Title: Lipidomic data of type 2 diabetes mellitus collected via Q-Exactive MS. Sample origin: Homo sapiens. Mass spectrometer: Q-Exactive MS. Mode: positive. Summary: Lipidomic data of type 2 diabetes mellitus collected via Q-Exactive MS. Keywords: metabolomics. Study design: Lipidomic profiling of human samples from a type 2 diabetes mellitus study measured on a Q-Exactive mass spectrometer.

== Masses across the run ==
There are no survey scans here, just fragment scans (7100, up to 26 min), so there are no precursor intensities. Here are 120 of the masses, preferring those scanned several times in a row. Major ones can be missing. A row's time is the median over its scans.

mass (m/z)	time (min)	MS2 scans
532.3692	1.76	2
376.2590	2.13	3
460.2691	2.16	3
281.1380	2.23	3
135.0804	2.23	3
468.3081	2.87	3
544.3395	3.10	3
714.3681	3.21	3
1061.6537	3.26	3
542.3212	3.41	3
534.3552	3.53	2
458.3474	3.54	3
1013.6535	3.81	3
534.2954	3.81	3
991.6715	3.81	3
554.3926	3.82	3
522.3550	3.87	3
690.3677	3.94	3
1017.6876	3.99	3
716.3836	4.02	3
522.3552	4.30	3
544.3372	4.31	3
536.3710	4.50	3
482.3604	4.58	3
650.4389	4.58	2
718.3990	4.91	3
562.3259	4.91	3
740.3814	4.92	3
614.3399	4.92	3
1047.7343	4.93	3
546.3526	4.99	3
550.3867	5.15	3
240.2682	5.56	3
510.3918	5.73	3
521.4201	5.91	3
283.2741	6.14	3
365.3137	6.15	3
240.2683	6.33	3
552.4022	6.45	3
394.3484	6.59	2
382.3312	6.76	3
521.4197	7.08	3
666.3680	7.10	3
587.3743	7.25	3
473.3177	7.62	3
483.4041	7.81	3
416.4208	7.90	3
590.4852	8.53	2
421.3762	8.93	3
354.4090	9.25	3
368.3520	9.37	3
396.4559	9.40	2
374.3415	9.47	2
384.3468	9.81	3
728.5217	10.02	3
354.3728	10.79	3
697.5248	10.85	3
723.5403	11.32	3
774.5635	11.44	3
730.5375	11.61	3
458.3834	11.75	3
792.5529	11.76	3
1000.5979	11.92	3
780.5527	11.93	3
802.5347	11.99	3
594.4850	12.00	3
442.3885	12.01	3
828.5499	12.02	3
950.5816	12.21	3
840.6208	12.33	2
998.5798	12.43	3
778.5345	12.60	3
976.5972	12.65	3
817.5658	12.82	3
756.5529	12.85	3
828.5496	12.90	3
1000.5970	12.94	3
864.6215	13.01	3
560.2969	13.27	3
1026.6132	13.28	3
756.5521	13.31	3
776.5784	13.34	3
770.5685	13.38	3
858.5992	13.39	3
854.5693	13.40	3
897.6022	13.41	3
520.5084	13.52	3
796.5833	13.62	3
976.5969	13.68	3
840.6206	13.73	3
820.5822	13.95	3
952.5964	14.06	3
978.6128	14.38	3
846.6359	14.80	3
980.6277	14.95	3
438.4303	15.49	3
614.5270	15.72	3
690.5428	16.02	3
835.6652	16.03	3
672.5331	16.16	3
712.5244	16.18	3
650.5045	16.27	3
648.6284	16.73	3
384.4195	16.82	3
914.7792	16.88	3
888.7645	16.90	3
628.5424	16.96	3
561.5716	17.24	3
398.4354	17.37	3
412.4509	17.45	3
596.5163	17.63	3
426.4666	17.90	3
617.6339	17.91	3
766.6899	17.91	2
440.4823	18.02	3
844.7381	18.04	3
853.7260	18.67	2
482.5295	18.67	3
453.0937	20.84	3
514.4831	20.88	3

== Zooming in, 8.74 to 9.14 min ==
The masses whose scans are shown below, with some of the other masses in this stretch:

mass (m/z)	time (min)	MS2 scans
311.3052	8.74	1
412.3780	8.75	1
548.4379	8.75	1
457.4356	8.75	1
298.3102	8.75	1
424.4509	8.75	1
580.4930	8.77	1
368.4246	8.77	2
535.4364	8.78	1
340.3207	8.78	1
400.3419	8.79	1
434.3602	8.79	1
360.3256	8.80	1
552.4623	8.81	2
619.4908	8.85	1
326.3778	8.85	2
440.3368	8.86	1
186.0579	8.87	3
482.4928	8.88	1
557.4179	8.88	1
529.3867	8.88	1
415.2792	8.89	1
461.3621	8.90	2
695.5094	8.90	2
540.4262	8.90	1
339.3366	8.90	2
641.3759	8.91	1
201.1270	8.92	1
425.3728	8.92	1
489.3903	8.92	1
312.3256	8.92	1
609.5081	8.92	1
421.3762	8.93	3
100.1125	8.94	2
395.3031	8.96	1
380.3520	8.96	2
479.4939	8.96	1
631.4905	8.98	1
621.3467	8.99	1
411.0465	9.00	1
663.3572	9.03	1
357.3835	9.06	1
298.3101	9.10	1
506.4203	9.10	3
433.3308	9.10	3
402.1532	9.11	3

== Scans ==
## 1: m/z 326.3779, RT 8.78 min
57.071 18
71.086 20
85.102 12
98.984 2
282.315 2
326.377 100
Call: The ion is C22H48N+. Likely class: Organonitrogen compounds.
Peak formulas, by exact mass: m/z 57.071 C4H9+; m/z 71.086 C5H11+; m/z 85.102 C6H13+; m/z 282.315 C19H40N+ (C3H8 lost); m/z 326.377 C22H48N+ (precursor)

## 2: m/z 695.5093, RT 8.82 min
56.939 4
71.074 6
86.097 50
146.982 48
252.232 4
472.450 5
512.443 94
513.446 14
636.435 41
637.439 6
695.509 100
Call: Ion C37H73N2NaO6P+, likely [M+Na]+ of C37H73N2O6P; structure open. Likely class: Sphingolipids.
Peak formulas, by exact mass: m/z 86.097 C5H12N+; m/z 146.982 C2H5NaO4P+; m/z 472.450 C30H59NNaO+; m/z 512.443 C32H59NNaO2+; m/z 695.509 C37H73N2NaO6P+ (precursor)

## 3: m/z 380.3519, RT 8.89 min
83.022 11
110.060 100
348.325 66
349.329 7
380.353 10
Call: Ion C24H46NO2+, likely [M+H]+ of C24H45NO2; structure open.
Peak formulas, by exact mass: m/z 110.060 C6H8NO+; m/z 380.353 C24H46NO2+ (precursor)

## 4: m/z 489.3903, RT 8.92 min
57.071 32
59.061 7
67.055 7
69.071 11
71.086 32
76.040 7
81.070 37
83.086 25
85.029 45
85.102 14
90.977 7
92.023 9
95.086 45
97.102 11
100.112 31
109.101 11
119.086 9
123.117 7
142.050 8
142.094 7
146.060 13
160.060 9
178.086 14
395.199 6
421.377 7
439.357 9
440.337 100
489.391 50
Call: By mass alone: 146.060 C9H8NO+, 142.050 C6H8NO3+, 123.117 C9H15+, 119.086 C9H11+, 109.101 C8H13+, 100.112 C6H14N+, 97.102 C7H13+, 95.086 C7H11+, 85.102 C6H13+, 85.029 C4H5O2+, 83.086 C6H11+, 81.070 C6H9+, 76.040 C2H6NO2+, 71.086 C5H11+, 69.071 C5H9+, 67.055 C5H7+. Formula candidates: C26H53N2O6+ 0.09.

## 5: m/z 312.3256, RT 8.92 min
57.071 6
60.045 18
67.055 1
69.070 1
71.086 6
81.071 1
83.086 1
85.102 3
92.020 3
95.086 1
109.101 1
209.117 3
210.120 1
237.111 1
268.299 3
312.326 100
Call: Tentatively N-octadecylacetamide, CCCCCCCCCCCCCCCCCCNC(C)=O or a related isomer (C20H41NO, [M+H]+).
Peak formulas, by exact mass: m/z 57.071 C4H9+; m/z 60.045 C2H6NO+; m/z 67.055 C5H7+; m/z 69.070 C5H9+; m/z 71.086 C5H11+; m/z 81.071 C6H9+; m/z 83.086 C6H11+; m/z 85.102 C6H13+; m/z 95.086 C7H11+; m/z 109.101 C8H13+; m/z 312.326 C20H42NO+ (precursor)

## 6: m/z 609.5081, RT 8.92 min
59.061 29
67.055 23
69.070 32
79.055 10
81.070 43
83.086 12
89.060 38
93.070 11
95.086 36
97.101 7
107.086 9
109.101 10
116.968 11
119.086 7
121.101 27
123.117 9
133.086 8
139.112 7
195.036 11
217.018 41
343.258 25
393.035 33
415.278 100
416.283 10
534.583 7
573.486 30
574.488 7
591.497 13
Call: The ion is C37H69O6+.

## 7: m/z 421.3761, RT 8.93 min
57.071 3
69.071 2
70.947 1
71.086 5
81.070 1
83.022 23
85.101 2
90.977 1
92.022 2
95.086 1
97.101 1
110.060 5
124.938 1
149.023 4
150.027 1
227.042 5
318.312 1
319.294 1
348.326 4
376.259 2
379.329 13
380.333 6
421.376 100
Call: By mass alone: 110.060 C6H8NO+, 97.101 C7H13+, 85.101 C6H13+, 81.070 C6H9+, 71.086 C5H11+.

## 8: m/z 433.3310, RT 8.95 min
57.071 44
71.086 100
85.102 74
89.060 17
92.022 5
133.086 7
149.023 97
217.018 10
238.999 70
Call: Ion C27H45O4+, likely [M+H]+ of C27H44O4; structure open. Likely class: Benzene and substituted derivatives.
Peak formulas, by exact mass: m/z 57.071 C4H9+; m/z 71.086 C5H11+; m/z 85.102 C6H13+; m/z 149.023 C8H5O3+
Chance of each structure for C27H44O4 [M+H]+: CC(C)CCCCCCCOC(=O)c1ccccc1C(=O)OCCCCCCC(C)C 14%; 2-O-decyl 1-O-nonyl benzene-1,2-dicarboxylate, CCCCCCCCCCOC(=O)c1ccccc1C(=O)OCCCCCCCCC 9%; none of these 77%

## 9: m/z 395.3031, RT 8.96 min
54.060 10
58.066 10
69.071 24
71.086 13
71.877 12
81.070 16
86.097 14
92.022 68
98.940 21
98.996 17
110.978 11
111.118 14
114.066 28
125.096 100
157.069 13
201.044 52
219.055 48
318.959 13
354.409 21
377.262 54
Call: By mass alone: 125.096 C8H13O+, 114.066 C4H8N3O+, 111.118 C8H15+, 86.097 C5H12N+, 81.070 C6H9+, 71.086 C5H11+, 69.071 C5H9+, 58.066 C3H8N+.

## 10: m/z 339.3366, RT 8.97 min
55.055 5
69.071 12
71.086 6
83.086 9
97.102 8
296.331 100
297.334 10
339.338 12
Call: The ion is C21H43N2O+.

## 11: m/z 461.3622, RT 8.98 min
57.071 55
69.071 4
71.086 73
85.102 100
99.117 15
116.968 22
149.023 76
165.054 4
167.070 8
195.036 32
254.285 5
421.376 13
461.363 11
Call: Tentatively CC(C)CCCCCCCCOC(=O)c1ccccc1C(=O)OCCCCCCCC(C)C or a related isomer (C29H48O4, [M+H]+). Likely class: Benzene and substituted derivatives.
Peak formulas, by exact mass: m/z 57.071 C4H9+; m/z 69.071 C5H9+; m/z 71.086 C5H11+; m/z 85.102 C6H13+; m/z 99.117 C7H15+; m/z 149.023 C8H5O3+; m/z 167.070 C9H11O3+; m/z 461.363 C29H49O4+ (precursor)
Chance of each structure for C29H48O4 [M+H]+: CC(C)CCCCCCCCOC(=O)c1ccccc1C(=O)OCCCCCCCC(C)C 16%; 1-O-decyl 2-O-undecyl benzene-1,2-dicarboxylate, CCCCCCCCCCCOC(=O)c1ccccc1C(=O)OCCCCCCCCCC 8%; CC(C)CCCCCCCCCCOC(=O)c1ccccc1C(=O)OCCCCCC(C)C 5%; 1-O-decyl 2-O-(9-methyldecyl) benzene-1,2-dicarboxylate, CCCCCCCCCCOC(=O)c1ccccc1C(=O)OCCCCCCCCC(C)C 4%; 2-O-(8-methylnonyl) 1-O-undecyl benzene-1,2-dicarboxylate, CCCCCCCCCCCOC(=O)c1ccccc1C(=O)OCCCCCCCC(C)C 3%; none of these 64%

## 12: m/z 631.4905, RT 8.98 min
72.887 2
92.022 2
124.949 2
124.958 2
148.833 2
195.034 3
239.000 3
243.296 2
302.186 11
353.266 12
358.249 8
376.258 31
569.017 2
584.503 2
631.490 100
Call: Best ion formula, uncertain: C37H68NaO6+. Another ion of the same compound would help confirm this.

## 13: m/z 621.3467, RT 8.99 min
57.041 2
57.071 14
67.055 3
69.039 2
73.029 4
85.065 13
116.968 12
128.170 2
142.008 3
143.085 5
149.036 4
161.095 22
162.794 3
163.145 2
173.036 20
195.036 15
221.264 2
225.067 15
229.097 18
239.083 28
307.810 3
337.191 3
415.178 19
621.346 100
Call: By mass alone: 85.065 C5H9O+, 73.029 C3H5O2+.

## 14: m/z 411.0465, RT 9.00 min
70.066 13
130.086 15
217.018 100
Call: By mass alone: 130.086 C6H12NO2+, 70.066 C4H8N+.

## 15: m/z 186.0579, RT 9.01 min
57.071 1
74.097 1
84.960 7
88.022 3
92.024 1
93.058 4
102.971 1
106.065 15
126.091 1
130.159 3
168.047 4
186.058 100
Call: Best ion formula, uncertain: C8H12NO2S+.
Peak formulas, by exact mass: m/z 57.071 C4H9+; m/z 88.022 C3H6NS+ (C5H6O2 lost); m/z 93.058 C6H7N+•; m/z 106.065 C7H8N+ (CH4O2S lost); m/z 126.091 C7H12NO+ (COS lost); m/z 168.047 C8H10NOS+ (H2O lost); m/z 186.058 C8H12NO2S+ (precursor)

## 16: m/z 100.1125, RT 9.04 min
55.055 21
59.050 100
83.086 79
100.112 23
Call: The ion is C6H14N+.

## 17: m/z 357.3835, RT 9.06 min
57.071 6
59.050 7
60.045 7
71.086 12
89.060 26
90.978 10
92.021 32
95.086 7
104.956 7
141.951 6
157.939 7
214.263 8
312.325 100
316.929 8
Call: By mass alone: 95.086 C7H11+, 89.060 C4H9O2+, 71.086 C5H11+, 60.045 C2H6NO+, 57.071 C4H9+.

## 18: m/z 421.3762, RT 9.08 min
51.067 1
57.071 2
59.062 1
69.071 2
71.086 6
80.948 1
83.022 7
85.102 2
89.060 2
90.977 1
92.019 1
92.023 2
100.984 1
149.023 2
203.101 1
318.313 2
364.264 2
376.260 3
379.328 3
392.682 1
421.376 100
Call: By mass alone: 89.060 C4H9O2+, 85.102 C6H13+, 71.086 C5H11+, 69.071 C5H9+, 57.071 C4H9+.

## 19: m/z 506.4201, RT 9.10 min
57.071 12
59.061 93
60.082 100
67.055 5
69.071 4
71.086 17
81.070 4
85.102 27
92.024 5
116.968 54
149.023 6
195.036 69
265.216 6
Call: Best ion formula, uncertain: C31H56NO4+. This spectrum alone may not be enough to confirm it. Much of the strong signal is not assigned to this ion.

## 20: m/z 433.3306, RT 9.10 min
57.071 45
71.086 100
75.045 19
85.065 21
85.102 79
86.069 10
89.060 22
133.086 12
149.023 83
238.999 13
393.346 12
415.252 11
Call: Ion C27H45O4+, likely [M+H]+ of C27H44O4; structure open.
Peak formulas, by exact mass: m/z 57.071 C4H9+; m/z 71.086 C5H11+; m/z 75.045 C3H7O2+; m/z 85.065 C5H9O+; m/z 85.102 C6H13+; m/z 149.023 C8H5O3+

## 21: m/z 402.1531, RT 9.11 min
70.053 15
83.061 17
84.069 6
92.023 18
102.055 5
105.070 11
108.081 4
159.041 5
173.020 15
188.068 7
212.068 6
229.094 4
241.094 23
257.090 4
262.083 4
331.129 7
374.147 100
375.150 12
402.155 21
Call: By mass alone: 105.070 C8H9+, 83.061 C4H7N2+.

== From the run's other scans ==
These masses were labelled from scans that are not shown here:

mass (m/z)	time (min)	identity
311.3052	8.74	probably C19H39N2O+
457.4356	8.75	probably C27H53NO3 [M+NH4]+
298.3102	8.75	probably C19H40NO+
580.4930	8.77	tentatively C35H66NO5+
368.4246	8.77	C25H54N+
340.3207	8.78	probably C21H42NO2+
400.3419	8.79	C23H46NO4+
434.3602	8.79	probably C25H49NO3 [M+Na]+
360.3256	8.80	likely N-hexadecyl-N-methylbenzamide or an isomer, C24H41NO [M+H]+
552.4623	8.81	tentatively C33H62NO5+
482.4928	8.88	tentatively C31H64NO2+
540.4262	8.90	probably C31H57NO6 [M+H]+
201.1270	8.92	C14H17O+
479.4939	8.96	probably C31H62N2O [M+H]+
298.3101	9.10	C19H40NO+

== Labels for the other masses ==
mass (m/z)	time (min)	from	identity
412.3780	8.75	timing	probably [M+H]+ of the molecule that gives 434.3602 (C25H49NO3)
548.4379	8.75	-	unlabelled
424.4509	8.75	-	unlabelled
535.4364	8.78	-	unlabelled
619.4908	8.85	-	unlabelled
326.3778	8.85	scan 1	C22H48N+
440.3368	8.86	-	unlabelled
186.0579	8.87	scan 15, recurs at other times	tentatively C8H12NO2S+ (perhaps background, or a peak's tail)
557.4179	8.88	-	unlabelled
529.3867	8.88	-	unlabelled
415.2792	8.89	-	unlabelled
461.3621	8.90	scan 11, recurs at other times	tentatively CC(C)CCCCCCCCOC(=O)c1ccccc1C(=O)OCCCCCCCC(C)C or an isomer, C29H48O4 [M+H]+, usually a lab contaminant (perhaps background, or a peak's tail)
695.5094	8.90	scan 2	probably C37H73N2O6P [M+Na]+
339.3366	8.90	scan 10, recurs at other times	probably C21H43N2O+ (perhaps background, or a peak's tail)
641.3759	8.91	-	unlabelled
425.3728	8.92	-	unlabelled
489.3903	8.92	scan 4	unlabelled
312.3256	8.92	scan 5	tentatively N-octadecylacetamide or an isomer, C20H41NO [M+H]+
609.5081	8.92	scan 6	probably C37H69O6+
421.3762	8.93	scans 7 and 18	unlabelled
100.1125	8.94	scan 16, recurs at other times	probably C6H14N+ (perhaps background, or a peak's tail)
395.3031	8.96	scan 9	unlabelled
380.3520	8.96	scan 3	probably C24H45NO2 [M+H]+
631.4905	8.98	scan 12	tentatively C37H68NaO6+
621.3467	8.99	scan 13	unlabelled
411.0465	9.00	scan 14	unlabelled
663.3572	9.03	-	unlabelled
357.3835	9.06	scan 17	unlabelled
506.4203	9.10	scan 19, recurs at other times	tentatively C31H56NO4+ (the spectrum may be mixed) (perhaps background, or a peak's tail)
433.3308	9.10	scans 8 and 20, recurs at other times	probably C27H44O4 [M+H]+ (perhaps background, or a peak's tail)
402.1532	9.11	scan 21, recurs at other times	unlabelled (perhaps background, or a peak's tail)

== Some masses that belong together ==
- At 8.79 min, 2 masses probably come from one molecule, C25H49NO3: 434.3602 [M+Na]+ and 412.3780 [M+H]+.